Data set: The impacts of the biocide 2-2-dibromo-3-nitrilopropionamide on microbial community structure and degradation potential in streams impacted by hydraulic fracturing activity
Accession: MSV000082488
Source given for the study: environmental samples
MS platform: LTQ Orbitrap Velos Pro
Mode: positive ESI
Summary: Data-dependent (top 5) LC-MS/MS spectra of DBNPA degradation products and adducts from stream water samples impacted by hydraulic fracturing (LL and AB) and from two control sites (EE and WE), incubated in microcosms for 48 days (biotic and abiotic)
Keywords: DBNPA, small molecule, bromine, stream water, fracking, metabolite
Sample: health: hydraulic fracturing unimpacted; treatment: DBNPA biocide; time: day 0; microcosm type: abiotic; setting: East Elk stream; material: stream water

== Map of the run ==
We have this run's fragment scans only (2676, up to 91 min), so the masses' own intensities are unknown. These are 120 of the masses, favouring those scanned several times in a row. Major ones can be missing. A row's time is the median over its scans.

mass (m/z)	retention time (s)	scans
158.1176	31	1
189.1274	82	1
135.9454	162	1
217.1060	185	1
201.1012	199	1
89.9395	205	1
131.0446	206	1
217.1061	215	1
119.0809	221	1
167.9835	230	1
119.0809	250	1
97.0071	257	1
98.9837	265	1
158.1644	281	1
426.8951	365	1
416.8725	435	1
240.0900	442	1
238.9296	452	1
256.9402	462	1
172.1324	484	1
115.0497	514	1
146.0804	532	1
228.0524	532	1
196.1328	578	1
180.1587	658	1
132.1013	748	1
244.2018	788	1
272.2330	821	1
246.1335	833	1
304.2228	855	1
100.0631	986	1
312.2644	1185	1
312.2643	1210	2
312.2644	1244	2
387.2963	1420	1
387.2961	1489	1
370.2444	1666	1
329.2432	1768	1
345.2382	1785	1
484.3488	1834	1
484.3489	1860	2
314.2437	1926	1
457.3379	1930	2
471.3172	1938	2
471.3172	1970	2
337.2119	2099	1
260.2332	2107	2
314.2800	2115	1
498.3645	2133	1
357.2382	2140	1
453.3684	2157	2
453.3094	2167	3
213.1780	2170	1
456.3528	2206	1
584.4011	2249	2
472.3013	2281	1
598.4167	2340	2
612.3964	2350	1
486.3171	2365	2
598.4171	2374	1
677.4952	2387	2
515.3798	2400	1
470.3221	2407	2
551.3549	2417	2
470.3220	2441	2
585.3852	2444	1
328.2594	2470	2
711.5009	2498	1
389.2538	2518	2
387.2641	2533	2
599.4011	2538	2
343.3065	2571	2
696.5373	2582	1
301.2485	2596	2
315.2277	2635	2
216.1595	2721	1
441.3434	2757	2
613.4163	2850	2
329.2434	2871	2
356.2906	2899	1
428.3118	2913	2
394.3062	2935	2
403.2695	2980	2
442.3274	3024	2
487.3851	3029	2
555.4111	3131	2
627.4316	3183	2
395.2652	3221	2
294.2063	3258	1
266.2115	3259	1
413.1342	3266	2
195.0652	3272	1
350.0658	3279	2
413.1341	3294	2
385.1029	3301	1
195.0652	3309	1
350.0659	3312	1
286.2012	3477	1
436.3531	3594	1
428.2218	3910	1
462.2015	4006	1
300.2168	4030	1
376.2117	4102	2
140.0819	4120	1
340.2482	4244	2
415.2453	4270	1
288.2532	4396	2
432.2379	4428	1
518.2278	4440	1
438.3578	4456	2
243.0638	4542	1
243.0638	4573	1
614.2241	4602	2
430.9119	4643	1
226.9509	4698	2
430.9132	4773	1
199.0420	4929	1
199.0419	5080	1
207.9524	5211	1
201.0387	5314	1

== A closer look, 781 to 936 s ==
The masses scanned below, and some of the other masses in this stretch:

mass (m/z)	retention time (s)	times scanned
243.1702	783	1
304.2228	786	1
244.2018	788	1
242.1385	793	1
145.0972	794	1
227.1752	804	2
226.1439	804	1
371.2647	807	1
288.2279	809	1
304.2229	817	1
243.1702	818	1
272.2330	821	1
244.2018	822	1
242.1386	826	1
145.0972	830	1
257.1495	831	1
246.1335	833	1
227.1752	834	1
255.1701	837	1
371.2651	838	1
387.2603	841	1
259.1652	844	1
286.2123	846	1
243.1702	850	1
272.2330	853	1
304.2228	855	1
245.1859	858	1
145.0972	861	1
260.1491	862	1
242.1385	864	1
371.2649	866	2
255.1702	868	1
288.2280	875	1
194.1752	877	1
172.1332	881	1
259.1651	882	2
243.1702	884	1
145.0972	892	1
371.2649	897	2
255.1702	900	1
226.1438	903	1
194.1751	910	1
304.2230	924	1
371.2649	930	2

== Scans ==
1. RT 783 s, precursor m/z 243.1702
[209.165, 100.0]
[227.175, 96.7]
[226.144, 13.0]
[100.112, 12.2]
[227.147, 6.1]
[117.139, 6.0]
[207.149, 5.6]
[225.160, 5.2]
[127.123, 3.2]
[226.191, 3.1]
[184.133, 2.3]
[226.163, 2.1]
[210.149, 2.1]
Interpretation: Tentative composition C12H23N2O3+.

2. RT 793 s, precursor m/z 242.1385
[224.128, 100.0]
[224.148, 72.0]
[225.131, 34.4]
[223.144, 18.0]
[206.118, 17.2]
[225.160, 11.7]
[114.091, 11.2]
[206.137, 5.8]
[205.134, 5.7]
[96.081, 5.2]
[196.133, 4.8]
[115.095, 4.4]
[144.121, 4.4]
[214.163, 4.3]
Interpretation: Likely formula C12H19NO4 ([M+H]+, ion C12H20NO4+). Some main peaks are unassigned, so the spectrum may be mixed.

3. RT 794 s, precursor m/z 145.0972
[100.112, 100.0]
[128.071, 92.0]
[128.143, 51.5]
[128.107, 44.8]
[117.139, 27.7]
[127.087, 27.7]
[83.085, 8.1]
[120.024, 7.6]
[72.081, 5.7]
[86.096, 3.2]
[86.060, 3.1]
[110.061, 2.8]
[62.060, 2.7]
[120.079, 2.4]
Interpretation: Ion formula C6H13N2O2+; adduct and structure open. Some main peaks are unassigned, so the spectrum may be mixed.

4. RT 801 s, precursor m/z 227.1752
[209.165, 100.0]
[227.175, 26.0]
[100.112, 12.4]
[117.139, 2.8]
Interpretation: Likely formula C12H22N2O2 ([M+H]+, ion C12H23N2O2+). (p = 0.80).
Fragment ions: 100.112 = C6H14N+ loss of C6H9NO2 | 209.165 = C12H21N2O+ loss of H2O | 227.175 = precursor
Ranked candidates for C12H22N2O2 [M+H]+: 1,8-diazacyclotetradecane-2,7-dione, O=C1CCCCC(=O)NCCCCCCN1 (0.23) | not listed (0.77)

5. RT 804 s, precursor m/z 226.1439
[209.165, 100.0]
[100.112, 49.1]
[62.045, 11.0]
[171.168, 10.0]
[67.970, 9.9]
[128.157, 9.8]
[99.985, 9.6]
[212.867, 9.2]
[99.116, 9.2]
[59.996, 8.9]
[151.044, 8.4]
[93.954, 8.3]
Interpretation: Likely formula C12H19NO3 ([M+H]+, ion C12H20NO3+). Some main peaks are unassigned, so the spectrum may be mixed.

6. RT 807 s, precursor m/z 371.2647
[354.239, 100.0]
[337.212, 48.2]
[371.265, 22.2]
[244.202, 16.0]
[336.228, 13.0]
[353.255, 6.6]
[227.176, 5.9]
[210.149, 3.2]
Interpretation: [M+H]+ of C18H34N4O4; a weak lead is N'-[6-[(6-amino-6-oxohexanoyl)amino]hexyl]hexanediamide, NC(=O)CCCCC(=O)NCCCCCCNC(=O)CCCCC(N)=O or something close to it. (p = 0.50).
Fragment ions: 227.176 = C12H23N2O2+ loss of C6H12N2O2 | 244.202 = C12H26N3O2+ loss of C6H9NO2 | 336.228 = C18H30N3O3+ loss of H2O + NH3 | 353.255 = C18H33N4O3+ loss of H2O | 354.239 = C18H32N3O4+ loss of NH3 | 371.265 = precursor
Ranked candidates for C18H34N4O4 [M+H]+: N'-[6-[(6-amino-6-oxohexanoyl)amino]hexyl]hexanediamide, NC(=O)CCCCC(=O)NCCCCCCNC(=O)CCCCC(N)=O (0.23) | not listed (0.77)

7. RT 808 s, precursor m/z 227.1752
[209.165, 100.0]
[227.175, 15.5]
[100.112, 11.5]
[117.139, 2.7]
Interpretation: Likely formula C12H22N2O2 ([M+H]+, ion C12H23N2O2+). (p = 0.80).
Fragment ions: 100.112 = C6H14N+ loss of C6H9NO2 | 209.165 = C12H21N2O+ loss of H2O | 227.175 = precursor
Ranked candidates for C12H22N2O2 [M+H]+: 1,8-diazacyclotetradecane-2,7-dione, O=C1CCCCC(=O)NCCCCCCN1 (0.23) | not listed (0.77)

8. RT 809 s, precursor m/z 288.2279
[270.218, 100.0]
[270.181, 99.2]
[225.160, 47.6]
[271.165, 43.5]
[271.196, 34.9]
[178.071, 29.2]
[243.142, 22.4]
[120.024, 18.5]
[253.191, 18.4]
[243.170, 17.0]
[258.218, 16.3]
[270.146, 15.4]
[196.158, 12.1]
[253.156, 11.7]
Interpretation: Tentative composition C14H30N3O3+. Some main peaks are unassigned, so the spectrum may be mixed.

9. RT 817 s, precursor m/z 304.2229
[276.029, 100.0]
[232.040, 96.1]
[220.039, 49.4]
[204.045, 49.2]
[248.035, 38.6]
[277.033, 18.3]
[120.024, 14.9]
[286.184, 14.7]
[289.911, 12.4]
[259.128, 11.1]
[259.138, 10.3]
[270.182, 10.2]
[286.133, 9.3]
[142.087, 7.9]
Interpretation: By mass alone: 142.087 C7H12NO2+. No formula scored well. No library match.

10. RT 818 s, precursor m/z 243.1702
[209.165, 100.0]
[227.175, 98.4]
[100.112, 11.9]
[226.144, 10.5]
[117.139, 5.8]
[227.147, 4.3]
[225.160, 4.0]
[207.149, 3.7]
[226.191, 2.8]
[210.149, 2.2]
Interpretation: Tentative composition C12H23N2O3+.

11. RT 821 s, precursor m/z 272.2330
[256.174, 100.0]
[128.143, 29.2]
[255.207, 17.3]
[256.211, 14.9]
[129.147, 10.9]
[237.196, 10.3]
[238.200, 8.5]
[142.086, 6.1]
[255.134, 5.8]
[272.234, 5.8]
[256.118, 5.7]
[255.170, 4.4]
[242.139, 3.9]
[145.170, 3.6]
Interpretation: Neutral losses: NH3 to 255.207, H2O + NH3 to 237.196. By mass alone: 128.143 C8H18N+. No formula scored well. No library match.

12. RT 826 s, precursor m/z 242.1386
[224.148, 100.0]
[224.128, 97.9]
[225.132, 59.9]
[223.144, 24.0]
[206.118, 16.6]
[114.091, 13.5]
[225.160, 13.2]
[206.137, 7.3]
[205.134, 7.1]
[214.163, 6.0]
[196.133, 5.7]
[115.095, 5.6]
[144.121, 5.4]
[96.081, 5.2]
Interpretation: Likely formula C12H19NO4 ([M+H]+, ion C12H20NO4+). Some main peaks are unassigned, so the spectrum may be mixed.

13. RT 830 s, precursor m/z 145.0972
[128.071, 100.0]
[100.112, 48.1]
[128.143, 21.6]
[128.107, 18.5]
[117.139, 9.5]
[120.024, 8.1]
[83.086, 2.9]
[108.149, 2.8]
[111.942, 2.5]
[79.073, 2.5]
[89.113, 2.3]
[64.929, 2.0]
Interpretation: [M+H]+ of C6H12N2O2; best candidate, uncertain: Adipamide, NC(=O)CCCCC(N)=O. (p = 0.64).
Fragment ions: 128.071 = C6H10NO2+ loss of NH3
Ranked candidates for C6H12N2O2 [M+H]+: Adipamide, NC(=O)CCCCC(N)=O (0.64) | not listed (0.36)

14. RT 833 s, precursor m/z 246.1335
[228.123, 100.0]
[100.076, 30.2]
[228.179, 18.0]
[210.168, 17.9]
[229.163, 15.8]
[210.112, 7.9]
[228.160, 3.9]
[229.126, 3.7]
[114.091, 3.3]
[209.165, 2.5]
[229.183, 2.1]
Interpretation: Likely formula C11H19NO5 ([M+H]+, ion C11H20NO5+). (p = 0.87).
Fragment ions: 100.076 = C5H10NO+ loss of C6H10O4 | 210.112 = C11H16NO3+ loss of 2 H2O | 228.123 = C11H18NO4+ loss of H2O

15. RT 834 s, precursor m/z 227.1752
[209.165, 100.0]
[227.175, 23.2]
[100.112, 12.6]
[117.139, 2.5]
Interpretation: Likely formula C12H22N2O2 ([M+H]+, ion C12H23N2O2+). (p = 0.80).
Fragment ions: 100.112 = C6H14N+ loss of C6H9NO2 | 209.165 = C12H21N2O+ loss of H2O | 227.175 = precursor
Ranked candidates for C12H22N2O2 [M+H]+: 1,8-diazacyclotetradecane-2,7-dione, O=C1CCCCC(=O)NCCCCCCN1 (0.23) | not listed (0.77)

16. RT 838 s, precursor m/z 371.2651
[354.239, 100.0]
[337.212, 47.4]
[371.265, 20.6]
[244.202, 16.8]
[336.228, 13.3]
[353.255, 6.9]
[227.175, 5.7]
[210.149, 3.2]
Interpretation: [M+H]+ of C18H34N4O4; a weak lead is N'-[6-[(6-amino-6-oxohexanoyl)amino]hexyl]hexanediamide, NC(=O)CCCCC(=O)NCCCCCCNC(=O)CCCCC(N)=O or something close to it. (p = 0.50).
Fragment ions: 227.175 = C12H23N2O2+ loss of C6H12N2O2 | 244.202 = C12H26N3O2+ loss of C6H9NO2 | 336.228 = C18H30N3O3+ loss of H2O + NH3 | 353.255 = C18H33N4O3+ loss of H2O | 354.239 = C18H32N3O4+ loss of NH3 | 371.265 = precursor
Ranked candidates for C18H34N4O4 [M+H]+: N'-[6-[(6-amino-6-oxohexanoyl)amino]hexyl]hexanediamide, NC(=O)CCCCC(=O)NCCCCCCNC(=O)CCCCC(N)=O (0.23) | not listed (0.77)

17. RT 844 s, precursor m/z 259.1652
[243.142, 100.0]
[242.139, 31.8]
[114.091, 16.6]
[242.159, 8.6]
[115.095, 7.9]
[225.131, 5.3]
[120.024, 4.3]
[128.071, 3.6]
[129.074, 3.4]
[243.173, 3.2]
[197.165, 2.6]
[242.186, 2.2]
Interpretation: Ion formula C12H23N2O4+; adduct and structure open. This scan alone may not settle the call. Some main peaks are unassigned, so the spectrum may be mixed.

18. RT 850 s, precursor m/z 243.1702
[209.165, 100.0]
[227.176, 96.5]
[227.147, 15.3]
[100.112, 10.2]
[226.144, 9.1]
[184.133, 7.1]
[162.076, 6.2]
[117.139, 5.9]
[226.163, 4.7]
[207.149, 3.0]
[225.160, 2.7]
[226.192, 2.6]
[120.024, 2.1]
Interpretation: Tentative composition C12H23N2O3+.

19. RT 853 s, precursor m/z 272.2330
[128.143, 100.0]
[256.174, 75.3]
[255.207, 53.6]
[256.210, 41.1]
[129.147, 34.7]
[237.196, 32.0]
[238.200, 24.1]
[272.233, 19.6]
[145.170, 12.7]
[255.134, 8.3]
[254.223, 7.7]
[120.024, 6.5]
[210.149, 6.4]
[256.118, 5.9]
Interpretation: Reads as inorganic or metal-containing ion. This scan alone may not settle the call. (p = 0.51)

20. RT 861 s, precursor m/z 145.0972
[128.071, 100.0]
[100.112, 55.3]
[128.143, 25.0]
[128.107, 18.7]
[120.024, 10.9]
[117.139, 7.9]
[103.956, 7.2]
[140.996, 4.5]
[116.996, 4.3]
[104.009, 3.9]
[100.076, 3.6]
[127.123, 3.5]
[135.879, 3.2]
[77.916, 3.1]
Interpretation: [M+H]+ of C6H12N2O2; best candidate, uncertain: Adipamide, NC(=O)CCCCC(N)=O. Some main peaks are unassigned, so the spectrum may be mixed.

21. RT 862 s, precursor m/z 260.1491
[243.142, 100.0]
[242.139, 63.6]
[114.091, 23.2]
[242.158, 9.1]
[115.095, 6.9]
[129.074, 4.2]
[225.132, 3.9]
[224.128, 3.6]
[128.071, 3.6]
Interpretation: Likely formula C12H21NO5 ([M+H]+, ion C12H22NO5+). Some main peaks are unassigned, so the spectrum may be mixed.

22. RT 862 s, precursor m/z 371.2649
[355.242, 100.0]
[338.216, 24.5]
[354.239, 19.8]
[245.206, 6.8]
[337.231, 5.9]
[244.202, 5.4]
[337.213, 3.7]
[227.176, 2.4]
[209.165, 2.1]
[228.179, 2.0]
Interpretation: Likely formula C18H34N4O4 ([M+H]+, ion C18H35N4O4+). Some main peaks are unassigned, so the spectrum may be mixed.

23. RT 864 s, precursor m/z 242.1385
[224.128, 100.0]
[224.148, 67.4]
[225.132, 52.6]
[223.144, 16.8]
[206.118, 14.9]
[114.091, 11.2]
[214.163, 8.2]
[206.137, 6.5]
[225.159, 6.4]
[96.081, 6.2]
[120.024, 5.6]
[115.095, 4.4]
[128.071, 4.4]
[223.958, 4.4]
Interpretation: Likely formula C12H19NO4 ([M+H]+, ion C12H20NO4+). Some main peaks are unassigned, so the spectrum may be mixed.

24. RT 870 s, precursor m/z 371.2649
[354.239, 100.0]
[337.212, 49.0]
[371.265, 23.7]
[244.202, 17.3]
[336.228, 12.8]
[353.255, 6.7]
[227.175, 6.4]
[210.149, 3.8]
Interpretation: [M+H]+ of C18H34N4O4; a weak lead is N'-[6-[(6-amino-6-oxohexanoyl)amino]hexyl]hexanediamide, NC(=O)CCCCC(=O)NCCCCCCNC(=O)CCCCC(N)=O or something close to it. (p = 0.50).
Fragment ions: 227.175 = C12H23N2O2+ loss of C6H12N2O2 | 244.202 = C12H26N3O2+ loss of C6H9NO2 | 336.228 = C18H30N3O3+ loss of H2O + NH3 | 353.255 = C18H33N4O3+ loss of H2O | 354.239 = C18H32N3O4+ loss of NH3 | 371.265 = precursor
Ranked candidates for C18H34N4O4 [M+H]+: N'-[6-[(6-amino-6-oxohexanoyl)amino]hexyl]hexanediamide, NC(=O)CCCCC(=O)NCCCCCCNC(=O)CCCCC(N)=O (0.23) | not listed (0.77)

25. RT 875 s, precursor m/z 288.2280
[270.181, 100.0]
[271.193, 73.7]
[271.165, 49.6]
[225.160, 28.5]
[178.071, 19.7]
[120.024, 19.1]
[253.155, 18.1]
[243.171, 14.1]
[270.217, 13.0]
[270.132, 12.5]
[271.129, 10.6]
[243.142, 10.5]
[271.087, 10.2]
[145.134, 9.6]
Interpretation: Tentative composition C14H30N3O3+. Some main peaks are unassigned, so the spectrum may be mixed.

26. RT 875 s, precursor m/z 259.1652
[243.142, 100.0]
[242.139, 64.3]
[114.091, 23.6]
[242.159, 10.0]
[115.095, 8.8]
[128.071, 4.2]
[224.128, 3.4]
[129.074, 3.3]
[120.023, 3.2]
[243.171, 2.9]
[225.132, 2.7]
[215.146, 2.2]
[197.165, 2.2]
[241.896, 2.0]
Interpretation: Ion formula C12H23N2O4+; adduct and structure open. This scan alone may not settle the call. Some main peaks are unassigned, so the spectrum may be mixed.

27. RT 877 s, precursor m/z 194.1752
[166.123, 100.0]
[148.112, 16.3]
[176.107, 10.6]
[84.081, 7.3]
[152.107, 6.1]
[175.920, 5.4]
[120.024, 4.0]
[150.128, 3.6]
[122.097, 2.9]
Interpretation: No formula scored well. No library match.

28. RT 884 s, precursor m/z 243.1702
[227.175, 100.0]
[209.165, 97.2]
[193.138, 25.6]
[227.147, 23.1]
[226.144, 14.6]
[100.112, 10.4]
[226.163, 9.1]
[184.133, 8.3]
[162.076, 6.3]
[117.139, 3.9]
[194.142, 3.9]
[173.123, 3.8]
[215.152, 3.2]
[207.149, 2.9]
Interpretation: Tentative composition C12H23N2O3+.

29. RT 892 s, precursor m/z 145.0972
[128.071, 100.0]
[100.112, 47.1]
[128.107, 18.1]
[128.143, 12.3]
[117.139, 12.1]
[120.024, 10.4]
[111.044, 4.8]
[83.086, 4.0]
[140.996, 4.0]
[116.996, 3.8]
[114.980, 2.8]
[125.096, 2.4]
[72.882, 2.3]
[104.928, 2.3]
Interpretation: [M+H]+ of C6H12N2O2; best candidate, uncertain: Adipamide, NC(=O)CCCCC(N)=O. Some main peaks are unassigned, so the spectrum may be mixed.

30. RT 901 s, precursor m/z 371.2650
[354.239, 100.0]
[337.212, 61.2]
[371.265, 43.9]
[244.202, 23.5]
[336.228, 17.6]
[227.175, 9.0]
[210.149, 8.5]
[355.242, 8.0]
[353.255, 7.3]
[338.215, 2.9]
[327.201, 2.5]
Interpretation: [M+H]+ of C18H34N4O4; a weak lead is N'-[6-[(6-amino-6-oxohexanoyl)amino]hexyl]hexanediamide, NC(=O)CCCCC(=O)NCCCCCCNC(=O)CCCCC(N)=O or something close to it. (p = 0.50).
Fragment ions: 210.149 = C12H20NO2+ loss of C6H15N3O2 | 227.175 = C12H23N2O2+ loss of C6H12N2O2 | 244.202 = C12H26N3O2+ loss of C6H9NO2 | 336.228 = C18H30N3O3+ loss of H2O + NH3 | 353.255 = C18H33N4O3+ loss of H2O | 354.239 = C18H32N3O4+ loss of NH3 | 371.265 = precursor
Ranked candidates for C18H34N4O4 [M+H]+: N'-[6-[(6-amino-6-oxohexanoyl)amino]hexyl]hexanediamide, NC(=O)CCCCC(=O)NCCCCCCNC(=O)CCCCC(N)=O (0.23) | not listed (0.77)

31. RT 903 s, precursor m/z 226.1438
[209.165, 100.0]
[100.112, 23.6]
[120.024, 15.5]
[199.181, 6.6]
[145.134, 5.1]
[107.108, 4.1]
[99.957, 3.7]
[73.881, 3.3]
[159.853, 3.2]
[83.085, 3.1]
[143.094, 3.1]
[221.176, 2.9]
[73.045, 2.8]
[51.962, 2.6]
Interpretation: By mass alone: 145.134 C7H17N2O+, 100.112 C6H14N+. No formula scored well. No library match.

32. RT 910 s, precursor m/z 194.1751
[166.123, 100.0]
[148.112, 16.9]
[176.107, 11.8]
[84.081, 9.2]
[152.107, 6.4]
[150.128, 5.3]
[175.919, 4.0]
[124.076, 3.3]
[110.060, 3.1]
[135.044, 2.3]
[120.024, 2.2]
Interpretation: No formula scored well. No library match.

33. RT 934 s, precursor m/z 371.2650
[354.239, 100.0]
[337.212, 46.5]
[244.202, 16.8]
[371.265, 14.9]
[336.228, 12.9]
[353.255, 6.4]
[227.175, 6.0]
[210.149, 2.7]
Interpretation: [M+H]+ of C18H34N4O4; a weak lead is N'-[6-[(6-amino-6-oxohexanoyl)amino]hexyl]hexanediamide, NC(=O)CCCCC(=O)NCCCCCCNC(=O)CCCCC(N)=O or something close to it. (p = 0.50).
Fragment ions: 227.175 = C12H23N2O2+ loss of C6H12N2O2 | 244.202 = C12H26N3O2+ loss of C6H9NO2 | 336.228 = C18H30N3O3+ loss of H2O + NH3 | 353.255 = C18H33N4O3+ loss of H2O | 354.239 = C18H32N3O4+ loss of NH3 | 371.265 = precursor
Ranked candidates for C18H34N4O4 [M+H]+: N'-[6-[(6-amino-6-oxohexanoyl)amino]hexyl]hexanediamide, NC(=O)CCCCC(=O)NCCCCCCNC(=O)CCCCC(N)=O (0.23) | not listed (0.77)

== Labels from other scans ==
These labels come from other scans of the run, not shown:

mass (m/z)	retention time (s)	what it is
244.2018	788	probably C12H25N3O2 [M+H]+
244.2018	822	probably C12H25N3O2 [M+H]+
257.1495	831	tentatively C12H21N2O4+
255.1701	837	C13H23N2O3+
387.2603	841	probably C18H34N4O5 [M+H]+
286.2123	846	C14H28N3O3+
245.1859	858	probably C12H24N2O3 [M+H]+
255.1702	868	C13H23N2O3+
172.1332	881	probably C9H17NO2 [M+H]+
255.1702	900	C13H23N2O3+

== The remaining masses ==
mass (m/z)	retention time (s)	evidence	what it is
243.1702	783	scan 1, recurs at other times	tentatively C12H23N2O3+ (perhaps background, or a peak's tail)
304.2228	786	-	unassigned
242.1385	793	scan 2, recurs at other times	probably C12H19NO4 [M+H]+ (the spectrum may be mixed) (perhaps background, or a peak's tail)
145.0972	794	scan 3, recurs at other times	probably C6H13N2O2+ (the spectrum may be mixed) (perhaps background, or a peak's tail)
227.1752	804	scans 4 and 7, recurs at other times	probably C12H22N2O2 [M+H]+ (perhaps background, or a peak's tail)
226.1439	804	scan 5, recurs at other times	probably C12H19NO3 [M+H]+ (the spectrum may be mixed) (perhaps background, or a peak's tail)
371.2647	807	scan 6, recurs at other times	tentatively N'-[6-[(6-amino-6-oxohexanoyl)amino]hexyl]hexanediamide or an isomer, C18H34N4O4 [M+H]+, usually a lab contaminant (perhaps background, or a peak's tail)
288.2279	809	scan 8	tentatively C14H30N3O3+ (the spectrum may be mixed)
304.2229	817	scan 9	unassigned
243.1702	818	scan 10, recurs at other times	tentatively C12H23N2O3+ (perhaps background, or a peak's tail)
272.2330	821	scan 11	unassigned
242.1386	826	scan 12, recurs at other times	probably C12H19NO4 [M+H]+ (the spectrum may be mixed) (perhaps background, or a peak's tail)
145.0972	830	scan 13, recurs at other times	tentatively Adipamide, C6H12N2O2 [M+H]+ (perhaps background, or a peak's tail)
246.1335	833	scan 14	probably C11H19NO5 [M+H]+
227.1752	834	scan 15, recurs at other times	probably C12H22N2O2 [M+H]+ (perhaps background, or a peak's tail)
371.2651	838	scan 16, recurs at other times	tentatively N'-[6-[(6-amino-6-oxohexanoyl)amino]hexyl]hexanediamide or an isomer, C18H34N4O4 [M+H]+, usually a lab contaminant (perhaps background, or a peak's tail)
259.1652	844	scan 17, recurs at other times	probably C12H23N2O4+ (the spectrum may be mixed) (perhaps background, or a peak's tail)
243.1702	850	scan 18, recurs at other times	tentatively C12H23N2O3+ (perhaps background, or a peak's tail)
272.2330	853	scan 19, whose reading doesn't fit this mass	unassigned
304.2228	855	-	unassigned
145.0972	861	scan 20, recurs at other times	tentatively Adipamide, C6H12N2O2 [M+H]+ (the spectrum may be mixed) (perhaps background, or a peak's tail)
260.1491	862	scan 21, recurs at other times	probably C12H21NO5 [M+H]+ (the spectrum may be mixed) (perhaps background, or a peak's tail)
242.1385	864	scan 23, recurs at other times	probably C12H19NO4 [M+H]+ (the spectrum may be mixed) (perhaps background, or a peak's tail)
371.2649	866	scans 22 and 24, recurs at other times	tentatively N'-[6-[(6-amino-6-oxohexanoyl)amino]hexyl]hexanediamide or an isomer, C18H34N4O4 [M+H]+, usually a lab contaminant (perhaps background, or a peak's tail)
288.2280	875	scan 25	tentatively C14H30N3O3+ (the spectrum may be mixed)
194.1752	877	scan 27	unassigned
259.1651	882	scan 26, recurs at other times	probably C12H23N2O4+ (the spectrum may be mixed) (perhaps background, or a peak's tail)
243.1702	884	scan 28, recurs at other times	tentatively C12H23N2O3+ (perhaps background, or a peak's tail)
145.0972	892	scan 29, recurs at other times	tentatively Adipamide, C6H12N2O2 [M+H]+ (the spectrum may be mixed) (perhaps background, or a peak's tail)
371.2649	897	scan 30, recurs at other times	tentatively N'-[6-[(6-amino-6-oxohexanoyl)amino]hexyl]hexanediamide or an isomer, C18H34N4O4 [M+H]+, usually a lab contaminant (perhaps background, or a peak's tail)
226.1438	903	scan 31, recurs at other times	unassigned (perhaps background, or a peak's tail)
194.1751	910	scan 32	unassigned
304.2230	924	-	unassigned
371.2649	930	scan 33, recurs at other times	tentatively N'-[6-[(6-amino-6-oxohexanoyl)amino]hexyl]hexanediamide or an isomer, C18H34N4O4 [M+H]+, usually a lab contaminant (perhaps background, or a peak's tail)